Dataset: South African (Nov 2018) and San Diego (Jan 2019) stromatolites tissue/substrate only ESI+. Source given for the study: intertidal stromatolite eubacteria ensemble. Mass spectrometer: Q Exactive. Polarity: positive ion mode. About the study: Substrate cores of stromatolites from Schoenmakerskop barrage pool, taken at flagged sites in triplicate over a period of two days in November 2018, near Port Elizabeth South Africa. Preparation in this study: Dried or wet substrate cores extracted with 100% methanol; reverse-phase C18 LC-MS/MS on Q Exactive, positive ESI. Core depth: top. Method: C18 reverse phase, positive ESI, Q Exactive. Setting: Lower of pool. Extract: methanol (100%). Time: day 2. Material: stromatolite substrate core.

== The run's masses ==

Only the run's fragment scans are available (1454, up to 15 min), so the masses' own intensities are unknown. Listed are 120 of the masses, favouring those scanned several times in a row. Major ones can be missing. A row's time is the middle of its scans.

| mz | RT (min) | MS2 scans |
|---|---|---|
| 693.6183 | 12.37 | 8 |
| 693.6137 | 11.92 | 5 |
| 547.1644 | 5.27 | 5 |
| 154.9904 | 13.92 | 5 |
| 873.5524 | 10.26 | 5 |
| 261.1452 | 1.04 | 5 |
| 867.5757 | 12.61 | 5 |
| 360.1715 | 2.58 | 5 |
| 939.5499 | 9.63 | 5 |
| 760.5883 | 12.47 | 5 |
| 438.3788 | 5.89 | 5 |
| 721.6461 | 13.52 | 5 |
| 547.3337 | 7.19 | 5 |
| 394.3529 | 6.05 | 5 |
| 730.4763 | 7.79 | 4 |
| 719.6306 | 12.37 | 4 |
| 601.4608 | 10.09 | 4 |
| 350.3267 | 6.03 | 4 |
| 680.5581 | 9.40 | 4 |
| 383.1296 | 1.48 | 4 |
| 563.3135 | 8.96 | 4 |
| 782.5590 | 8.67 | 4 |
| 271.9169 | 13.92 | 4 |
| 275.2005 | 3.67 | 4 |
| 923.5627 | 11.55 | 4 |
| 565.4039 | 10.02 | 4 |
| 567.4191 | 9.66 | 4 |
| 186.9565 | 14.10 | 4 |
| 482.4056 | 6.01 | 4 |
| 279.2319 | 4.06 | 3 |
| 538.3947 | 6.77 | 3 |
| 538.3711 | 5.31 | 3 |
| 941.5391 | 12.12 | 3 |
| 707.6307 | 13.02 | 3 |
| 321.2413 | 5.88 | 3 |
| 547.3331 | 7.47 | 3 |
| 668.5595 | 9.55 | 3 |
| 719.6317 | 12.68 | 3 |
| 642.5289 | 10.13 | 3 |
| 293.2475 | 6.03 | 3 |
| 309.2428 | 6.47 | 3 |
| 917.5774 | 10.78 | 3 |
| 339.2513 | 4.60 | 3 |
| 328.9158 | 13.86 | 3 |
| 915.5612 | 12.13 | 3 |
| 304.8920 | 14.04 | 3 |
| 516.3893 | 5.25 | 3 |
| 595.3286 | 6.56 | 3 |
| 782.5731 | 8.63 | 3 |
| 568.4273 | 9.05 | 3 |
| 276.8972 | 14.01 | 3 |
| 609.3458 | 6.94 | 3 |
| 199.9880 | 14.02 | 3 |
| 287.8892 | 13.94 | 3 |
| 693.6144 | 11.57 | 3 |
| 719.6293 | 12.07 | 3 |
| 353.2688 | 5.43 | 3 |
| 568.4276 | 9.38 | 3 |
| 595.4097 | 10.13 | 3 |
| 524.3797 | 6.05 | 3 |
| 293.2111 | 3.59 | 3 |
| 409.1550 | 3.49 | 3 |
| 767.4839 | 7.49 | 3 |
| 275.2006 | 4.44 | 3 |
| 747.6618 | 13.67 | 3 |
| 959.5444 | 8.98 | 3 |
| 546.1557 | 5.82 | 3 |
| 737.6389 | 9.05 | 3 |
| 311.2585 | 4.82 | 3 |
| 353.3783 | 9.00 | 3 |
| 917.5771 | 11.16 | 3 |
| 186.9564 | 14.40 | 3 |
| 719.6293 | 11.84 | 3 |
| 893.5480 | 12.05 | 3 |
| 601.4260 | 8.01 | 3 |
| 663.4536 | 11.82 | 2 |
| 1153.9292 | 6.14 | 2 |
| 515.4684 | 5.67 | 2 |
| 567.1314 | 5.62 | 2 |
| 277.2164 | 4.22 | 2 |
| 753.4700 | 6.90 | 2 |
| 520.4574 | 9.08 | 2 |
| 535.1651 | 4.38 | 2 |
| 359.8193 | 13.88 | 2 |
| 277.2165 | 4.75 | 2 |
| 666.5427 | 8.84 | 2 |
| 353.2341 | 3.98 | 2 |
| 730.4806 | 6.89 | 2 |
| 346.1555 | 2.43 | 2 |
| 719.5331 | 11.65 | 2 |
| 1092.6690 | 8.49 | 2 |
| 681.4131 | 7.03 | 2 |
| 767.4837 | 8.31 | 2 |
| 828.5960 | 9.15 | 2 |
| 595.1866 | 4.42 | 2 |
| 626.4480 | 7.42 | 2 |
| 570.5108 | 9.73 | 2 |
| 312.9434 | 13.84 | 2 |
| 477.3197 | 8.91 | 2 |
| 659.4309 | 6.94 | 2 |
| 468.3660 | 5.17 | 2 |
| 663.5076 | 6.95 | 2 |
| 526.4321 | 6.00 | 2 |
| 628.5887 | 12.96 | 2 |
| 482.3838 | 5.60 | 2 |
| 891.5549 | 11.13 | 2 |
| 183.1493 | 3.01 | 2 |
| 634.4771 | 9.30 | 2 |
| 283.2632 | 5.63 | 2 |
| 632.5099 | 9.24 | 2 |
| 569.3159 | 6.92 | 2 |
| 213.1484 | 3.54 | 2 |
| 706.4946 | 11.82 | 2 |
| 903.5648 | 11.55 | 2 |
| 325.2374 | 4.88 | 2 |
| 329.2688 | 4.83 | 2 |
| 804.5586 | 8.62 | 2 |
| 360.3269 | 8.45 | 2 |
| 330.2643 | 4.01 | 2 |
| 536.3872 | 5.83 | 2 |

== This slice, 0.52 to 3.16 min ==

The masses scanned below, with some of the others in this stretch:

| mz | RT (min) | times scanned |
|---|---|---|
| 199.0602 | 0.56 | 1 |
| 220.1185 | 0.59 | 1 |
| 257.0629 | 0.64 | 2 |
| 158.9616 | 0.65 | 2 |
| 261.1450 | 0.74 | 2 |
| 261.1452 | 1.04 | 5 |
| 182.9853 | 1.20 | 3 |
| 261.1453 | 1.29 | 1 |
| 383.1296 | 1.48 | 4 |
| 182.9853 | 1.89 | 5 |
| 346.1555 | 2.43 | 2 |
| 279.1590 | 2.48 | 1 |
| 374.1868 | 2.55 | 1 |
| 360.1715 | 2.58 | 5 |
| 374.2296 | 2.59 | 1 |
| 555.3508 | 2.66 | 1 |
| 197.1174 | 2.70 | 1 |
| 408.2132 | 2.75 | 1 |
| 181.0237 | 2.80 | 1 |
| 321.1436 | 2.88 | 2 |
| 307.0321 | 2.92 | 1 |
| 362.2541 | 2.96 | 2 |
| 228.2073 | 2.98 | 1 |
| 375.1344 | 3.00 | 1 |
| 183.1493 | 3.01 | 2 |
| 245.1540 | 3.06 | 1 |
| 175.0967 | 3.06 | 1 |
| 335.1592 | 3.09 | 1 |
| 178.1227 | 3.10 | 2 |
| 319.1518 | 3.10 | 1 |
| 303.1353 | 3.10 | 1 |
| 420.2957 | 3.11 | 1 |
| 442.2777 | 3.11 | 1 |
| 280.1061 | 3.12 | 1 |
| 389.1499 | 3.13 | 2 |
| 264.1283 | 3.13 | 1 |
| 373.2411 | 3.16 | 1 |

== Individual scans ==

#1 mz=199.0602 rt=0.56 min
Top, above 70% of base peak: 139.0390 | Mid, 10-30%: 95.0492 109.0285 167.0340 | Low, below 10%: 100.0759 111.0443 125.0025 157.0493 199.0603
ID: C9H11O5+; most likely C9H10O5 as [M+H]+. No structure assigned.

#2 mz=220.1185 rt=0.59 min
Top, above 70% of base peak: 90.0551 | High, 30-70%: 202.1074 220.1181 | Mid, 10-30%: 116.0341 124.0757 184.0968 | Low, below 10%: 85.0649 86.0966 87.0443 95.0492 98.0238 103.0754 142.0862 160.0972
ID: Putatively pantothenic acid (C9H17NO5, [M+H]+): CC(C)(CO)C(O)C(=O)NCCC(=O)O. Belongs to Organic oxygen compounds / Organooxygen compounds.

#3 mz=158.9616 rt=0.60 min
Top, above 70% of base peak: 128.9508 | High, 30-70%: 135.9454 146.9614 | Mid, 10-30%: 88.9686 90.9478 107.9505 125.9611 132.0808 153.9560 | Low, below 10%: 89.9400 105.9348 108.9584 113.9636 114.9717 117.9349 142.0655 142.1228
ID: Reads as salt cluster ion.

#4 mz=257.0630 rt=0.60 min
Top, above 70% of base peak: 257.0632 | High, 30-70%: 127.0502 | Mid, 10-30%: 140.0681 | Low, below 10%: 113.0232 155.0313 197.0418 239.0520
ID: Best ion formula, uncertain: C9H14NaO7+. This scan alone may not settle the call.

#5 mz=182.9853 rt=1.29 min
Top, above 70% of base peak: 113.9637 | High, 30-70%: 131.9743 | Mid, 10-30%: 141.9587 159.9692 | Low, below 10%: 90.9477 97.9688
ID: Reads as inorganic or metal-containing ion.

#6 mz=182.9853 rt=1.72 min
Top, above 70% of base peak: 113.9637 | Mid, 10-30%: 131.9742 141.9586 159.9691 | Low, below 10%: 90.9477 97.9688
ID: Reads as inorganic or metal-containing ion.

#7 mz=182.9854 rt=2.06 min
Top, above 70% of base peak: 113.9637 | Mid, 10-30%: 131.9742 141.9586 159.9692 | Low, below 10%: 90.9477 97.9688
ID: Reads as inorganic or metal-containing ion.

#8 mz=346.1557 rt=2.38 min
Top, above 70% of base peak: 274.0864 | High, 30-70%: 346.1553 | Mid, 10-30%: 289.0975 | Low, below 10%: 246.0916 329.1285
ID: C21H20N3O2+; most likely C21H19N3O2 as [M+H]+. No structure assigned.

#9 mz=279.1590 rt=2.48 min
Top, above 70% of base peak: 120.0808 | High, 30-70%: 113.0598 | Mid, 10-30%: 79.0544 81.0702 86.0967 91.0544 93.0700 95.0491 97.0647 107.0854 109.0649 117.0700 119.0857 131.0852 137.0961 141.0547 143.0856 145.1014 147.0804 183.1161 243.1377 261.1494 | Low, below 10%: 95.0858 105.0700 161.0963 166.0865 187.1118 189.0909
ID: Neutral losses: H2O to 261.1494, 2 H2O to 243.1377. Low-mass fragments fit 120.0808 C8H10N+, 113.0598 C6H9O2+, 109.0649 C7H9O+, 91.0544 C7H7+, 81.0702 C6H9+. Often a marker: 120.0808 (phenylalanine immonium), 91.0544 (benzyl or tropylium); isomers are possible.

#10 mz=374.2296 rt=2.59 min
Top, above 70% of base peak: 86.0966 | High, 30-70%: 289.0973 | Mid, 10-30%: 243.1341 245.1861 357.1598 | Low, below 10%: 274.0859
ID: Neutral losses: C5H7NO3 to 245.1861. [M+H]+ of C17H31N3O6; a weak lead is CC(C)CC(NC(=O)C(CC(C)C)NC(=O)CCC(N)C(=O)O)C(=O)O or something close to it. Class: Carboxylic acids and derivatives.
Candidates for C17H31N3O6 [M+H]+, with the chance of each:
  CC(C)CC(NC(=O)C(CC(C)C)NC(=O)CCC(N)C(=O)O)C(=O)O 41%
  CCCCC(NC(=O)C(CC(C)C)NC(=O)CCC(N)C(=O)O)C(=O)O 4%
  other 55%

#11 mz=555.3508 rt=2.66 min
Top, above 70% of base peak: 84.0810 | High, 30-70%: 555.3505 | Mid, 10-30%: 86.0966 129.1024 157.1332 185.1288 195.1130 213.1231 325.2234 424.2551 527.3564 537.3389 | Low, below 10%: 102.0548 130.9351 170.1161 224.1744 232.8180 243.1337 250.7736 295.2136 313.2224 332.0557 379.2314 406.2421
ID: Neutral losses: H2O to 537.3389, CO to 527.3564. Low-mass fragments fit 129.1024 C6H13N2O+, 102.0548 C4H8NO2+, 86.0966 C5H12N+, 84.0810 C5H10N+. Often a marker: 84.0810 (lysine or pipecolate immonium); isomers are possible. Formula candidates: C26H47N6O7+ 0.15.

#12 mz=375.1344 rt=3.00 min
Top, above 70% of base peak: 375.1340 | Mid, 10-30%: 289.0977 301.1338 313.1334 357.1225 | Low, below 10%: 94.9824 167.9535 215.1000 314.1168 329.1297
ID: C22H19N2O4+; most likely C22H18N2O4 as [M+H]+. No structure assigned.

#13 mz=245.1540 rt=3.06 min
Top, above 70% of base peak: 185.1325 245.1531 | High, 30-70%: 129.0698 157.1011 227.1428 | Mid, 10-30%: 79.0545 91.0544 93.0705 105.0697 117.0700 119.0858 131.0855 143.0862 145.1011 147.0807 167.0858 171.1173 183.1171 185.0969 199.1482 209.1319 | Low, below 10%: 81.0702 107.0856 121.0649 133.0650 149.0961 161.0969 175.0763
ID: Composition C16H21O2+; not identified further.

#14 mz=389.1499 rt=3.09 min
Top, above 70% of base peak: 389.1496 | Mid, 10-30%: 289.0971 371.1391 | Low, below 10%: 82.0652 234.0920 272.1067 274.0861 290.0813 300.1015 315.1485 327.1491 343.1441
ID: Composition C23H21N2O4+; not identified further.

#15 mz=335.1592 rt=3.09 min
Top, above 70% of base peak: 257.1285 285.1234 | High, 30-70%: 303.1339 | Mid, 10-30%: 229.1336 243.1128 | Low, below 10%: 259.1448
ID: C17H23N2O5+; most likely C17H22N2O5 as [M+H]+. No structure assigned.

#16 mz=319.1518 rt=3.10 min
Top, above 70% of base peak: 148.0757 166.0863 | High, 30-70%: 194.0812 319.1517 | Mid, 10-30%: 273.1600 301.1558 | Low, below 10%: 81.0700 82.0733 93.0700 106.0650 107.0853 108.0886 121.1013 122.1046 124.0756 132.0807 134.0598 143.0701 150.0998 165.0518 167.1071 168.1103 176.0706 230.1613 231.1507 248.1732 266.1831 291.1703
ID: Low-mass fragments fit 124.0756 C7H10NO+, 121.1013 C9H13+, 81.0700 C6H9+.

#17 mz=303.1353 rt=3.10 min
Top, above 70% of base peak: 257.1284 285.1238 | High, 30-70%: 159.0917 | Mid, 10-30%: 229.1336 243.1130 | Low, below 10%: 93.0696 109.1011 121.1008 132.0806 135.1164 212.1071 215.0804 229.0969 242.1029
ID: C16H19N2O4+; most likely C16H18N2O4 as [M+H]+. No structure assigned.
Candidates for C16H18N2O4 [M+H]+, with the chance of each:
  C=CC1=C(C)C(=CC2=C(C)C(CCC(=O)O)C(=O)N2)NC1=O 38%
  C=CC1=C(C)C(=O)NC1=CC1=C(C)C(CCC(=O)O)C(=O)N1 35%
  other 27%

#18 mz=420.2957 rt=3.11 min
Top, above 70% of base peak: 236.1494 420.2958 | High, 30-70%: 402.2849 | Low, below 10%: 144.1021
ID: Formula C21H41NO7 ([M+H]+), rings plus double bonds: 2. No structure assigned.

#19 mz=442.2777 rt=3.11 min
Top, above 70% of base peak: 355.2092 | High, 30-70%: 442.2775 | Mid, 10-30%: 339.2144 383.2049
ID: Elutes with scan 18, and the two masses fit one molecule, C21H41NO7, as [M+H]+ there and [M+Na]+ here. Without that clue: Neutral losses: C3H9N to 383.2049. Formula candidates: C27H40NO2S+ 0.85. Top candidate: [M+H]+ of C27H39NO2S.

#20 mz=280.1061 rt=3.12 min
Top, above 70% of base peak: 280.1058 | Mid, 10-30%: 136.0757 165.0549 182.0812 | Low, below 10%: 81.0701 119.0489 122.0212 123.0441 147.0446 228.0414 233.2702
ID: Low-mass fragments fit 136.0757 C8H10NO+, 123.0441 C7H7O2+, 81.0701 C6H9+. Often a marker: 136.0757 (tyrosine immonium); isomers are possible. Formula candidates: C14H15N3NaO2+ 0.08.

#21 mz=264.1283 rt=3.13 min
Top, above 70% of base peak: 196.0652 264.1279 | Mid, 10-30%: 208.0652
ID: C12H18N5S+; most likely C12H17N5S as [M+H]+. No structure assigned.
Candidates for C12H17N5S [M+H]+, with the chance of each:
  CSc1nc(NCC=C(C)C)c2ncn(C)c2n1 13%
  CSc1nc(NCC=C(C)C)c2c(ncn2C)n1 6%
  other 81%

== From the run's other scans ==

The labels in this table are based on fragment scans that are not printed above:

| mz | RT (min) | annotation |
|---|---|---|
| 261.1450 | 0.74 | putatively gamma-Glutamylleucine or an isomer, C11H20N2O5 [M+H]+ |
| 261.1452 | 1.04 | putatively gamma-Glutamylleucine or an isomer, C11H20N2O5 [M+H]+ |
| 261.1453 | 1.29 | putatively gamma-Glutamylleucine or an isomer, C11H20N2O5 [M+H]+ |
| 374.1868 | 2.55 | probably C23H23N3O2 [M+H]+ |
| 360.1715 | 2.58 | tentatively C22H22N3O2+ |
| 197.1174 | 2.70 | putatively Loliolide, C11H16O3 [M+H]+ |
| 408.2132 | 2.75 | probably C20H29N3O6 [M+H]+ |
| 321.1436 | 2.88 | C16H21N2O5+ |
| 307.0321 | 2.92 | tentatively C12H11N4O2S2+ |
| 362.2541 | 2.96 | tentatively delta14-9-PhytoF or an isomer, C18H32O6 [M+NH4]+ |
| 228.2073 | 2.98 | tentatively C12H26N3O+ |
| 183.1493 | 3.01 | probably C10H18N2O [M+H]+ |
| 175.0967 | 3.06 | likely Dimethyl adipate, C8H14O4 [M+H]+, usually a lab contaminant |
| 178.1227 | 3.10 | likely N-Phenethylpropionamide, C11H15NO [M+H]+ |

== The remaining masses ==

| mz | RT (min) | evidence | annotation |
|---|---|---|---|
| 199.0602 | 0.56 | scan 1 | probably C9H10O5 [M+H]+ |
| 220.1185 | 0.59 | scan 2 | putatively pantothenic acid, C9H17NO5 [M+H]+ |
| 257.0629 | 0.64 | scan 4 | tentatively C9H14NaO7+ |
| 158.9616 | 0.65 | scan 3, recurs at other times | probably a salt cluster ion (perhaps background, or a peak's tail) |
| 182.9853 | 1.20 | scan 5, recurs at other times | probably an inorganic or metal-containing ion (perhaps background, or a peak's tail) |
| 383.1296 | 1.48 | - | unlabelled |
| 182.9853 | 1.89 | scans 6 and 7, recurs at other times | probably an inorganic or metal-containing ion (perhaps background, or a peak's tail) |
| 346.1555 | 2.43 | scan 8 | probably C21H19N3O2 [M+H]+ |
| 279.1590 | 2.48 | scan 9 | unlabelled |
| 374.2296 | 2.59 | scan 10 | tentatively CC(C)CC(NC(=O)C(CC(C)C)NC(=O)CCC(N)C(=O)O)C(=O)O or an isomer, C17H31N3O6 [M+H]+ |
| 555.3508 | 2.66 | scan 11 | unlabelled |
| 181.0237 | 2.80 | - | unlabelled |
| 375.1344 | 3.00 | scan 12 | probably C22H18N2O4 [M+H]+ |
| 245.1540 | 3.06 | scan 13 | C16H21O2+ |
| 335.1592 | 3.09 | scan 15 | probably C17H22N2O5 [M+H]+ |
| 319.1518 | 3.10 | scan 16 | unlabelled |
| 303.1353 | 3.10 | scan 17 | probably C16H18N2O4 [M+H]+ |
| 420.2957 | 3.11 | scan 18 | probably C21H41NO7 [M+H]+ |
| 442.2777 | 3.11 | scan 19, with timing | probably [M+Na]+ of the molecule that gives 420.2957 (C21H41NO7) |
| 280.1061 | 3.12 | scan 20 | unlabelled |
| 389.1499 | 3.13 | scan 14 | C23H21N2O4+ |
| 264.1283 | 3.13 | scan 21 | probably C12H17N5S [M+H]+ |
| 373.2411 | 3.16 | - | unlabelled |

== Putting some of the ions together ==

- At 3.11 min, 2 masses probably come from one molecule, C21H41NO7: 420.2957 [M+H]+ and 442.2777 [M+Na]+.